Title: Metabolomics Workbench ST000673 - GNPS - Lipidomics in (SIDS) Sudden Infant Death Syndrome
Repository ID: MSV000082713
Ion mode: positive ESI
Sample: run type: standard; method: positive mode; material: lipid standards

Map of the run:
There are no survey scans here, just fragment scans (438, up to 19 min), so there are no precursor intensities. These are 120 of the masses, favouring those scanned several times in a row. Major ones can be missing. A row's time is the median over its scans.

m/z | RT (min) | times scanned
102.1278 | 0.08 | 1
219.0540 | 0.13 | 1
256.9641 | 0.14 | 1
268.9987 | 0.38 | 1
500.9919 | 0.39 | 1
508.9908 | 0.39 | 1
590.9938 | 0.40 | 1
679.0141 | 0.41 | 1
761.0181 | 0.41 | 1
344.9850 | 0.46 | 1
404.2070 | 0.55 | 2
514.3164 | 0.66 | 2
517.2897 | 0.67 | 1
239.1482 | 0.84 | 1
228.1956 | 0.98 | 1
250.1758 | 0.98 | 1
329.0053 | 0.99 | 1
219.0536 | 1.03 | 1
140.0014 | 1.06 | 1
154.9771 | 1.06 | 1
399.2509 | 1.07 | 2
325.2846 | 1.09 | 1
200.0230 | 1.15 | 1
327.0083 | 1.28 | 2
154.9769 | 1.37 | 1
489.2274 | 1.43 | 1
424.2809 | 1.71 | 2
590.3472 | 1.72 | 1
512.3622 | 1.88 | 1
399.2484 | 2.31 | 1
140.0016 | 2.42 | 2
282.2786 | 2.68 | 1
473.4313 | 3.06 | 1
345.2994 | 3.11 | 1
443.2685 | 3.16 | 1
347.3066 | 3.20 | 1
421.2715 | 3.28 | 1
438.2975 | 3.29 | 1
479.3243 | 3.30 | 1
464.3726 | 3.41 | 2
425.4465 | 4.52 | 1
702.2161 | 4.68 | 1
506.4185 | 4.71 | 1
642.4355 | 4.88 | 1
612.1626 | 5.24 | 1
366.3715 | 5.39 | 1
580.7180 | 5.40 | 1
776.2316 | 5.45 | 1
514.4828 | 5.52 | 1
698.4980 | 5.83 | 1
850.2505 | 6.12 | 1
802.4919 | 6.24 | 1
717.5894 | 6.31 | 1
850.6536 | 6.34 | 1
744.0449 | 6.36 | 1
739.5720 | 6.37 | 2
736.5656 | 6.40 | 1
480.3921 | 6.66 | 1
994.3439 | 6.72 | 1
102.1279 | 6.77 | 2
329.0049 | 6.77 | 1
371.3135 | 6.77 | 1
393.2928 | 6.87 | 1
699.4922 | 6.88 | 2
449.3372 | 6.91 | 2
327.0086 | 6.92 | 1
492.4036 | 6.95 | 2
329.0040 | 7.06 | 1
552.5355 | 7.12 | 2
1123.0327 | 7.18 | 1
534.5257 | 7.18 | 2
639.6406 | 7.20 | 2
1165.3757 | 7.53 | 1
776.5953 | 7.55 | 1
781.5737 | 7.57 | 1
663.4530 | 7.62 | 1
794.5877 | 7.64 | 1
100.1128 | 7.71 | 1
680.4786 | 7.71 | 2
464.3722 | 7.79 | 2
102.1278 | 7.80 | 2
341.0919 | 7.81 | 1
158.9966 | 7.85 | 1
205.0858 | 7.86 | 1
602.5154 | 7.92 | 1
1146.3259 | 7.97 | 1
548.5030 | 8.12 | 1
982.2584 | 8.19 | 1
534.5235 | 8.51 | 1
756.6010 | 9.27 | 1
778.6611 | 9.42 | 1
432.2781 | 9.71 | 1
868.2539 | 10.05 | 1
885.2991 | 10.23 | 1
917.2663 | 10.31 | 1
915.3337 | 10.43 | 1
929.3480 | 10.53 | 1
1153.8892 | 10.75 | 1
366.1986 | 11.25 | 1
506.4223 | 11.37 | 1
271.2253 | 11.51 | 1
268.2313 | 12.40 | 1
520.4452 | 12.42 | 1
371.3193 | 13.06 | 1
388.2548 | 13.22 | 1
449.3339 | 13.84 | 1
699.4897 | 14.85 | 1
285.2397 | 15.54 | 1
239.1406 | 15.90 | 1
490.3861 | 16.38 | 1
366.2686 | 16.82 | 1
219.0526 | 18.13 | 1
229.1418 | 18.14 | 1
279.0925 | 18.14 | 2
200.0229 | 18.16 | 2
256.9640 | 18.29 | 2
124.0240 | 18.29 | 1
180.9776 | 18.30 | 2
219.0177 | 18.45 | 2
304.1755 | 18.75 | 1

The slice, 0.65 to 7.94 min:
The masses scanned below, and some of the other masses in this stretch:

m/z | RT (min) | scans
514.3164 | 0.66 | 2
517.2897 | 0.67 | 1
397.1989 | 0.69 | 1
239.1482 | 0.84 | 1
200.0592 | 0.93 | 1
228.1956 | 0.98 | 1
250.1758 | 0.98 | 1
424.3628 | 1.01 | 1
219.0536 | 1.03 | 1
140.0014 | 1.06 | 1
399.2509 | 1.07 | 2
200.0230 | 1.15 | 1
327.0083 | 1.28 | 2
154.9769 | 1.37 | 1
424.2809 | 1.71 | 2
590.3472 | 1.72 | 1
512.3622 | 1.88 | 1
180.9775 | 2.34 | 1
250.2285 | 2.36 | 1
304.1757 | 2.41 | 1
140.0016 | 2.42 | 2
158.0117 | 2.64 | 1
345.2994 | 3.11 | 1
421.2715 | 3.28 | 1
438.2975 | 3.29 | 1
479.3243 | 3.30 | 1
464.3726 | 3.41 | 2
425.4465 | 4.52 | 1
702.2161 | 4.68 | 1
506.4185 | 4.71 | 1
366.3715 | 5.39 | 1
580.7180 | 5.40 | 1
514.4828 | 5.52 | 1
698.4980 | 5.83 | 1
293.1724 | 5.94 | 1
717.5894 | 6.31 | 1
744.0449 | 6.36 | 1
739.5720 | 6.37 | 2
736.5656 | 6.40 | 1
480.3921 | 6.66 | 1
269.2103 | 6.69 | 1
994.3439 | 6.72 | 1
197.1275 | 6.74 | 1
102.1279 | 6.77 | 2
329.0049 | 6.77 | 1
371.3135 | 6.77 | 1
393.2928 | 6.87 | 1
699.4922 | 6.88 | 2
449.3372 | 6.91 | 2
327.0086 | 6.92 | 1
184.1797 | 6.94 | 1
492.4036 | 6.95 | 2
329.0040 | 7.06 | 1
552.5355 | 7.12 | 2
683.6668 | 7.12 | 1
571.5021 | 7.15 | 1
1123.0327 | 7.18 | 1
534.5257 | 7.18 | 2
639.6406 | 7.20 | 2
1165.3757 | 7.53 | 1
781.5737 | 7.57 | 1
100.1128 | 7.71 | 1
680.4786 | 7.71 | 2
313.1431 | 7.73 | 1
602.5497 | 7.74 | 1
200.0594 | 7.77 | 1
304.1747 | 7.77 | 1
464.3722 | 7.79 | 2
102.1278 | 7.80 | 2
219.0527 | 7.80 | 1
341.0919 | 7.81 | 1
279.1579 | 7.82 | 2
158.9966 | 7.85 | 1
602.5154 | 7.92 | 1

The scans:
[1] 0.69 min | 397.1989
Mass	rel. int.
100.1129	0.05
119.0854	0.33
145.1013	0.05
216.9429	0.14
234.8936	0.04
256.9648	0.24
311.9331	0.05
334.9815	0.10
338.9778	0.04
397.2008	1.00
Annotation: Ion formula C24H29O5+; adduct and structure open. A better scan would help confirm this.

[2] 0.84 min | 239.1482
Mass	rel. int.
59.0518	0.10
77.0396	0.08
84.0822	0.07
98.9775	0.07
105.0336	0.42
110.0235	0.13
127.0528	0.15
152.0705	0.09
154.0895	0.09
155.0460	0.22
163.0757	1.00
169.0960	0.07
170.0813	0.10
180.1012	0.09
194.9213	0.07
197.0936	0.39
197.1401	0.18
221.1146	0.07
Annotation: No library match. No confident formula. Fragments with one fitting formula: 110.0235 C5H4NO2+, 77.0396 C6H5+.

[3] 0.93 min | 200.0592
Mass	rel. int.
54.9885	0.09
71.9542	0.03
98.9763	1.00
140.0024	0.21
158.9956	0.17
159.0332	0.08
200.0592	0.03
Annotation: Likely calcium adduct ion: CaC7H14NO3+. Confidence 0.58.

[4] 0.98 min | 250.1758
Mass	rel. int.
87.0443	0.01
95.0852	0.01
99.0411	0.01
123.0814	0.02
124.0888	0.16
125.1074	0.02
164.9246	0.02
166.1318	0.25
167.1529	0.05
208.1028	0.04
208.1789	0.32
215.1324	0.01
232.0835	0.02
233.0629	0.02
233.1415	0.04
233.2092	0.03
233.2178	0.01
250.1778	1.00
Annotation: [M+Na]+ of C13H25NO2; a weak lead is 13-aminotridec-8-enoic acid, NCCCCC=CCCCCCCC(=O)O or something close to it. Another ion of the same compound would help confirm this. Confidence 0.58.
Peaks:
- 250.1778 precursor
- 123.0814 C8H11O+
- 99.0411 C3H8NaO2+ (C10H17N lost)
- 95.0852 C7H11+ (C6H14NNaO2 lost)

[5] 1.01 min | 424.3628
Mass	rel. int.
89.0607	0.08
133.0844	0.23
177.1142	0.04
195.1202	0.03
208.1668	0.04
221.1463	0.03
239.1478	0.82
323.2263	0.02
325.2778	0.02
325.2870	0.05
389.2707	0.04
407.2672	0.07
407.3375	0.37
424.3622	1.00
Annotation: [M+NH4]+ of C22H46O6; a weak lead is Laureth-5, CCCCCCCCCCCCOCCOCCOCCOCCOCCO or something close to it. A better scan would help confirm this. Confidence 0.62.
Peaks:
- 424.3622 precursor
- 407.3375 C22H47O6+ (NH3 lost)
- 239.1478 C10H23O6+ (C12H27N lost)

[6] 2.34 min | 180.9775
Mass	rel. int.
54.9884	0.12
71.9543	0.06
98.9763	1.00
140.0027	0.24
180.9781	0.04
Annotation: Likely inorganic or metal-containing ion. Confidence 0.80.

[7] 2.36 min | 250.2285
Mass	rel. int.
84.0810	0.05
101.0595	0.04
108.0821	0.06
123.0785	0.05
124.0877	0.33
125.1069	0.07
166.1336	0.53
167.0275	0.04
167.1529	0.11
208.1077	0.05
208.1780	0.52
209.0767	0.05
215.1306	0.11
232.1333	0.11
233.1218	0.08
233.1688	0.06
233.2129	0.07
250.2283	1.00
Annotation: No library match. No confident formula. Fragments with one fitting formula: 125.1069 C7H13N2+, 84.0810 C5H10N+.

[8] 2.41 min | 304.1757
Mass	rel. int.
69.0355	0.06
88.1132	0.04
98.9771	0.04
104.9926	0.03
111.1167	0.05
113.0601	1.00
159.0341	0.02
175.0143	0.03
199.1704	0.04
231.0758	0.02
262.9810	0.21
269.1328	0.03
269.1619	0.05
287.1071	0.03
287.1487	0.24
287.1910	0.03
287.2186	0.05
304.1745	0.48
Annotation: Best ion formula, uncertain: C14H26NO6+. The call may need more than this one scan. Confidence 0.80.
Peaks:
- 304.1745 precursor
- 287.1487 C14H23O6+ (NH3 lost)
- 113.0601 C6H9O2+ (C8H17NO4 lost)
- 111.1167 C8H15+ (C6H11NO6 lost)
Candidates for C14H22O6 [M+NH4]+, with the chance of each:
- 19% C=C(C)C(=O)OCCOCCOCCOC(=O)C(=C)C
- 81% something else

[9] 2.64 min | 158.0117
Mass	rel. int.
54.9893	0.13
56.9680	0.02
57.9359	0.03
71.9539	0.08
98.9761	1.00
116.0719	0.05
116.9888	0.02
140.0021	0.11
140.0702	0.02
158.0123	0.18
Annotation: Likely inorganic or metal-containing ion. Confidence 0.80.

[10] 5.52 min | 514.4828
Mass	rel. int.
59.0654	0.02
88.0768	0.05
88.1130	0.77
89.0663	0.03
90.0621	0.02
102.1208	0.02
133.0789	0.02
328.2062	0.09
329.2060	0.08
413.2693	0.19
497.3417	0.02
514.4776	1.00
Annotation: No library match. Ranked ion formulas (unconfirmed): C31H64NO4+ 0.40. Fragments with one fitting formula: 88.1130 C5H14N+, 88.0768 C4H10NO+.

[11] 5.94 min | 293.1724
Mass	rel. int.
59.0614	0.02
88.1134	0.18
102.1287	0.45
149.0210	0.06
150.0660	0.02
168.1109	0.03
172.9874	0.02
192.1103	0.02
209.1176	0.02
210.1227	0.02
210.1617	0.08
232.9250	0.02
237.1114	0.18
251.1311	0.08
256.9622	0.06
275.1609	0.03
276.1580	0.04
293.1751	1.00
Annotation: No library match. No confident formula. Losses from the precursor: C4H8 to 237.1114. Fragments with one fitting formula: 102.1287 C6H16N+.

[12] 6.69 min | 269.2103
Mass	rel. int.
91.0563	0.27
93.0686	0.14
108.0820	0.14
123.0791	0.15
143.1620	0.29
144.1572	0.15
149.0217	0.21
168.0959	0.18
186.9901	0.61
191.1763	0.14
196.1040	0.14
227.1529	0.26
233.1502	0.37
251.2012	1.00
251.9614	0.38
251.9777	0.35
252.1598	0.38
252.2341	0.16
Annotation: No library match. No confident formula. Losses from the precursor: H2O to 251.2012.

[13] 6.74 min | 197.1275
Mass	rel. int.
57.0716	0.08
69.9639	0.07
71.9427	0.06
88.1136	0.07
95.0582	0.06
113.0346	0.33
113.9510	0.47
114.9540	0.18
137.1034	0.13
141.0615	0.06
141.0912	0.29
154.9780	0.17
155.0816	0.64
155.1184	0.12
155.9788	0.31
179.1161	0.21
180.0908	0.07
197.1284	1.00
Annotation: C10H17N2O2+; most likely C10H16N2O2 as [M+H]+. No structure assigned.

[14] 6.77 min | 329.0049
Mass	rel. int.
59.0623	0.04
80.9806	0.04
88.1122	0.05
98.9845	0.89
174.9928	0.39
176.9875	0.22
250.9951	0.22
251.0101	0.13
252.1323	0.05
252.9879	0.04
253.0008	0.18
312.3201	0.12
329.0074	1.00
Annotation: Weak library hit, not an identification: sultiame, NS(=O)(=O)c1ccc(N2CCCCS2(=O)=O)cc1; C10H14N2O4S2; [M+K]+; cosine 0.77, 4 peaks. No confident formula. Fragments with one fitting formula: 88.1122 C5H14N+.

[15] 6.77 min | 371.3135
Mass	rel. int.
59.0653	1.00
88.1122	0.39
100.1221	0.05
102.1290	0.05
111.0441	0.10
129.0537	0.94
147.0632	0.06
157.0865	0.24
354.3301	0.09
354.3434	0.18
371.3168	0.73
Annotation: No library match. No confident formula. Fragments with one fitting formula: 157.0865 C8H13O3+, 88.1122 C5H14N+.

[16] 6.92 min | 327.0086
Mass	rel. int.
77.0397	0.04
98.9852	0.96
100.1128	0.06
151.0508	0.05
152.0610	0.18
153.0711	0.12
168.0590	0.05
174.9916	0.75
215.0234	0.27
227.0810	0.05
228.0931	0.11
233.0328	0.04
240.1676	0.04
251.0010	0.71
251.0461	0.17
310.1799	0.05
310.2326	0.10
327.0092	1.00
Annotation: C9H19Cl3O4P+; most likely C9H18Cl3O4P as [M+H]+. No structure assigned.

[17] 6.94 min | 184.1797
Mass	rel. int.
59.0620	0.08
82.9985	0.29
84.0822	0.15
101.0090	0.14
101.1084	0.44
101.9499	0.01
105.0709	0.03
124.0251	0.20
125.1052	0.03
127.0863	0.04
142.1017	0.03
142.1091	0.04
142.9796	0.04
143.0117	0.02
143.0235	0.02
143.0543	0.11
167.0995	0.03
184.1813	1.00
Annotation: Best ion formula, uncertain: C10H22N3+. The call may need more than this one scan.

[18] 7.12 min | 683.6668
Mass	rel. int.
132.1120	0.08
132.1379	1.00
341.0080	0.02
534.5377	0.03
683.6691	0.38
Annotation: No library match. Ranked ion formulas (unconfirmed): C42H87N2O4+ 0.20. Fragments with one fitting formula: 132.1379 C7H18NO+.

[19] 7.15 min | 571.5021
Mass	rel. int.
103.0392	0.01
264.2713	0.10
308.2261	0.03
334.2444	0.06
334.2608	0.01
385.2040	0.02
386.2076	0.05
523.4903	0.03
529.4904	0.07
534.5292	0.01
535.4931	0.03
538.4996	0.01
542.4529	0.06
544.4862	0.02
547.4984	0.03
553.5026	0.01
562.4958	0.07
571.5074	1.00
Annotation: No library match. No confident formula. Losses from the precursor: C2H2O to 529.4904. Fragments with one fitting formula: 103.0392 C4H7O3+.

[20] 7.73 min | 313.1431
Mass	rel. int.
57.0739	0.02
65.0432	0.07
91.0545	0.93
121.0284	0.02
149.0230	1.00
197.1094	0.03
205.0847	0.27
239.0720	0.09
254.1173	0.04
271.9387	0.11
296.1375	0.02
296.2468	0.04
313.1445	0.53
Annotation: [M+H]+ of C19H20O4; probably Benzyl butyl phthalate, CCCCOC(=O)c1ccccc1C(=O)OCc1ccccc1 or a near isomer. Confidence 0.81.
Peaks:
- 313.1445 precursor
- 239.0720 C15H11O3+ (C4H10O lost)
- 205.0847 C12H13O3+ (C7H8O lost)
- 149.0230 C8H5O3+ (C11H16O lost)
- 91.0545 C7H7+
Candidates for C19H20O4 [M+H]+, with the chance of each:
- 45% Benzyl butyl phthalate, CCCCOC(=O)c1ccccc1C(=O)OCc1ccccc1
- 55% something else

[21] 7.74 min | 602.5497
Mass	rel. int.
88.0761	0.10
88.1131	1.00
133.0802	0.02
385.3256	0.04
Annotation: Tentatively the lipid Cer 37:1;O2 (C37H73NO3, [M+Na]+). Another ion of the same compound would help confirm this. Confidence 0.62.
Peaks:
- 88.1131 C5H14N+
- 88.0761 C4H10NO+

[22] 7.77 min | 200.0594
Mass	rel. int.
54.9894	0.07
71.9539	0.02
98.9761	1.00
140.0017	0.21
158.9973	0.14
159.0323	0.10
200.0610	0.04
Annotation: Likely calcium adduct ion: CaC7H14NO3+. Confidence 0.58.

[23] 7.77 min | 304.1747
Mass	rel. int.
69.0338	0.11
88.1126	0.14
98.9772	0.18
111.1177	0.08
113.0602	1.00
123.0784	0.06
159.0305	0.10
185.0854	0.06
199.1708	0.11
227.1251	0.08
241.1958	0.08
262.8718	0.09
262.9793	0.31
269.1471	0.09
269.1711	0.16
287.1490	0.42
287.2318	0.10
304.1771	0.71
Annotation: [M+NH4]+ of C14H22O6; a weak lead is C=C(C)C(=O)OCCOCCOCCOC(=O)C(=C)C or something close to it. Confidence 0.52.
Peaks:
- 304.1771 precursor
- 287.1490 C14H23O6+ (NH3 lost)
- 199.1708 C12H23O2+ (C2H3NO4 lost)
- 113.0602 C6H9O2+ (C8H17NO4 lost)
- 111.1177 C8H15+ (C6H11NO6 lost)
- 69.0338 C4H5O+
Candidates for C14H22O6 [M+NH4]+, with the chance of each:
- 40% C=C(C)C(=O)OCCOCCOCCOC(=O)C(=C)C
- 60% something else

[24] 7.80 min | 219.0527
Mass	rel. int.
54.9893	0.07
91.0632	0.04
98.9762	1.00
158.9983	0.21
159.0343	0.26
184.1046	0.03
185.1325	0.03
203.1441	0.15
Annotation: Likely metal adduct ion. Confidence 0.60.

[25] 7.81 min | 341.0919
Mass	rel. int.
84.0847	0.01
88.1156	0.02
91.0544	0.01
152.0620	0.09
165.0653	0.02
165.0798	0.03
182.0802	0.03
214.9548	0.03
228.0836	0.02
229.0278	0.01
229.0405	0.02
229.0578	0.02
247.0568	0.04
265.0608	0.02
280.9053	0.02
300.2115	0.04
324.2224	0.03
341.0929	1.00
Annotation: C19H18O4P+; most likely C19H17O4P as [M+H]+. No structure assigned.

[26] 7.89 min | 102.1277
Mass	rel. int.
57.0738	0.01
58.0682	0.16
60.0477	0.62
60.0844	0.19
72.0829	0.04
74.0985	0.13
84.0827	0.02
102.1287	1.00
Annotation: Best ion formula, uncertain: C6H16N+.

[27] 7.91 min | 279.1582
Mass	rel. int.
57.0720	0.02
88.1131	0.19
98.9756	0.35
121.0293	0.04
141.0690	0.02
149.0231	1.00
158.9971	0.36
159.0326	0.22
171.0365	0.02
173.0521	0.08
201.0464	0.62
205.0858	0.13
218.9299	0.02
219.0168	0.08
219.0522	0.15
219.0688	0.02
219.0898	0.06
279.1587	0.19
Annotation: Likely calcium adduct ion: CaC10H27N2O4+. Confidence 0.73.

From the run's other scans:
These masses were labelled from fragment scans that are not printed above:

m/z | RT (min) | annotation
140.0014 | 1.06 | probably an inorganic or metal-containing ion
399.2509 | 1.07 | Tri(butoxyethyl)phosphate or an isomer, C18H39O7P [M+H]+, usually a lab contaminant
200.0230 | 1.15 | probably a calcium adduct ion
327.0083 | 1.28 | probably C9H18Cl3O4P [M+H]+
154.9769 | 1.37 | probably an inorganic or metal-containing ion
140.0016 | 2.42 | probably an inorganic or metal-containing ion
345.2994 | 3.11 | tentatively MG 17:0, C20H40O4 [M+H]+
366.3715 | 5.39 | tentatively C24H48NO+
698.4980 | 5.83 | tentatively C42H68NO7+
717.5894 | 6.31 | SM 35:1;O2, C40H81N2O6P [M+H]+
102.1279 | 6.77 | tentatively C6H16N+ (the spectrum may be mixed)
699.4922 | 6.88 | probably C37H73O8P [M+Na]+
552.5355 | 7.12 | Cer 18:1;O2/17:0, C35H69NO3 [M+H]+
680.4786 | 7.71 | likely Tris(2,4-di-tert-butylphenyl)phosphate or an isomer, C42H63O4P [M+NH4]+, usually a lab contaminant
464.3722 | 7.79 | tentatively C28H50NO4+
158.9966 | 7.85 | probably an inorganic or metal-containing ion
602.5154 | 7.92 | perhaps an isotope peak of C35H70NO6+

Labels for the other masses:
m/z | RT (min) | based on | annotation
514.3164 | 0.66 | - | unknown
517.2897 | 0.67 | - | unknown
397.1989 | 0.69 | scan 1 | probably C24H29O5+
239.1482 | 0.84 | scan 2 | unknown
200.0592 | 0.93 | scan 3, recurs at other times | probably a calcium adduct ion (perhaps background, or a peak's tail)
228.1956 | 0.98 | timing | probably [M+H]+ of the molecule that gives 250.1758 (tentatively 13-aminotridec-8-enoic acid or an isomer)
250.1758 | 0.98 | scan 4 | tentatively 13-aminotridec-8-enoic acid or an isomer, C13H25NO2 [M+Na]+
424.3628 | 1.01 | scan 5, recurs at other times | tentatively Laureth-5 or an isomer, C22H46O6 [M+NH4]+, usually a lab contaminant (perhaps background, or a peak's tail)
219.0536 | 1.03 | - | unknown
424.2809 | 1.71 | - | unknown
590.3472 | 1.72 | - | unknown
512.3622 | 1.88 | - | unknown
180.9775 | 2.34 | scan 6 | probably an inorganic or metal-containing ion
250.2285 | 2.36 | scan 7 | unknown
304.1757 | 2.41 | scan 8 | tentatively C14H26NO6+
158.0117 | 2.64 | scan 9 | probably an inorganic or metal-containing ion
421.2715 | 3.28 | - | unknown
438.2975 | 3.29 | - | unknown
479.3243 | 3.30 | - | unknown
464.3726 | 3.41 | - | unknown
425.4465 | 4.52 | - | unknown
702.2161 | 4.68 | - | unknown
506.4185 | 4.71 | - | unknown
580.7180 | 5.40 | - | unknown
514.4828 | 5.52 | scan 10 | unknown
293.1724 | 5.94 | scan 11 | unknown
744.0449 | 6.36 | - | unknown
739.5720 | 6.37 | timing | probably [M+Na]+ of the molecule that gives 717.5894 (SM 35:1;O2)
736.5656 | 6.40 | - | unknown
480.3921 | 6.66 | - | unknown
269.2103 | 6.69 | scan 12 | unknown
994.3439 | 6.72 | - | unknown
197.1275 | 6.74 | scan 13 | probably C10H16N2O2 [M+H]+
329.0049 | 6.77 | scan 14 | unknown
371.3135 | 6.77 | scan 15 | unknown
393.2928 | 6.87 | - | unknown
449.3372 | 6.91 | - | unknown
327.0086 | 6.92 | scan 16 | probably C9H18Cl3O4P [M+H]+
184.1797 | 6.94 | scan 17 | tentatively C10H22N3+
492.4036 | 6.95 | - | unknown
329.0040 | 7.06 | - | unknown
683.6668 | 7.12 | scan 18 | unknown
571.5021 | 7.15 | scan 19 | unknown
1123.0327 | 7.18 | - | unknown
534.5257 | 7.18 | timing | probably [M+H-H2O]+ of the molecule that gives 552.5355 (Cer 18:1;O2/17:0)
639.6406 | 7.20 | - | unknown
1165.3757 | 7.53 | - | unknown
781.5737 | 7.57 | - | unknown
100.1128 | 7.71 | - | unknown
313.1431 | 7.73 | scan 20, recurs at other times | likely Benzyl butyl phthalate or an isomer, C19H20O4 [M+H]+, usually a lab contaminant (perhaps background, or a peak's tail)
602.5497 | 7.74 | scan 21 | tentatively Cer 37:1;O2, C37H73NO3 [M+Na]+
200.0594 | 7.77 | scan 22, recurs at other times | probably a calcium adduct ion (perhaps background, or a peak's tail)
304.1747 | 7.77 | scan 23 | tentatively C=C(C)C(=O)OCCOCCOCCOC(=O)C(=C)C or an isomer, C14H22O6 [M+NH4]+, usually a lab contaminant
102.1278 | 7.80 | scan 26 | tentatively C6H16N+
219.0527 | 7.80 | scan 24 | probably a metal adduct ion
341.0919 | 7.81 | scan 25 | probably C19H17O4P [M+H]+
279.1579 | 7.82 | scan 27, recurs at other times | probably a calcium adduct ion (perhaps background, or a peak's tail)

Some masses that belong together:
- At 0.98 min, 2 masses probably come from one molecule, tentatively 13-aminotridec-8-enoic acid or an isomer (C13H25NO2): 250.1758 [M+Na]+ and 228.1956 [M+H]+.
- At 6.31 min, 2 masses probably come from one molecule, SM 35:1;O2 (C40H81N2O6P): 717.5894 [M+H]+ and 739.5720 [M+Na]+.
- At 7.12 min, 2 masses probably come from one molecule, Cer 18:1;O2/17:0 (C35H69NO3): 552.5355 [M+H]+ and 534.5257 [M+H-H2O]+.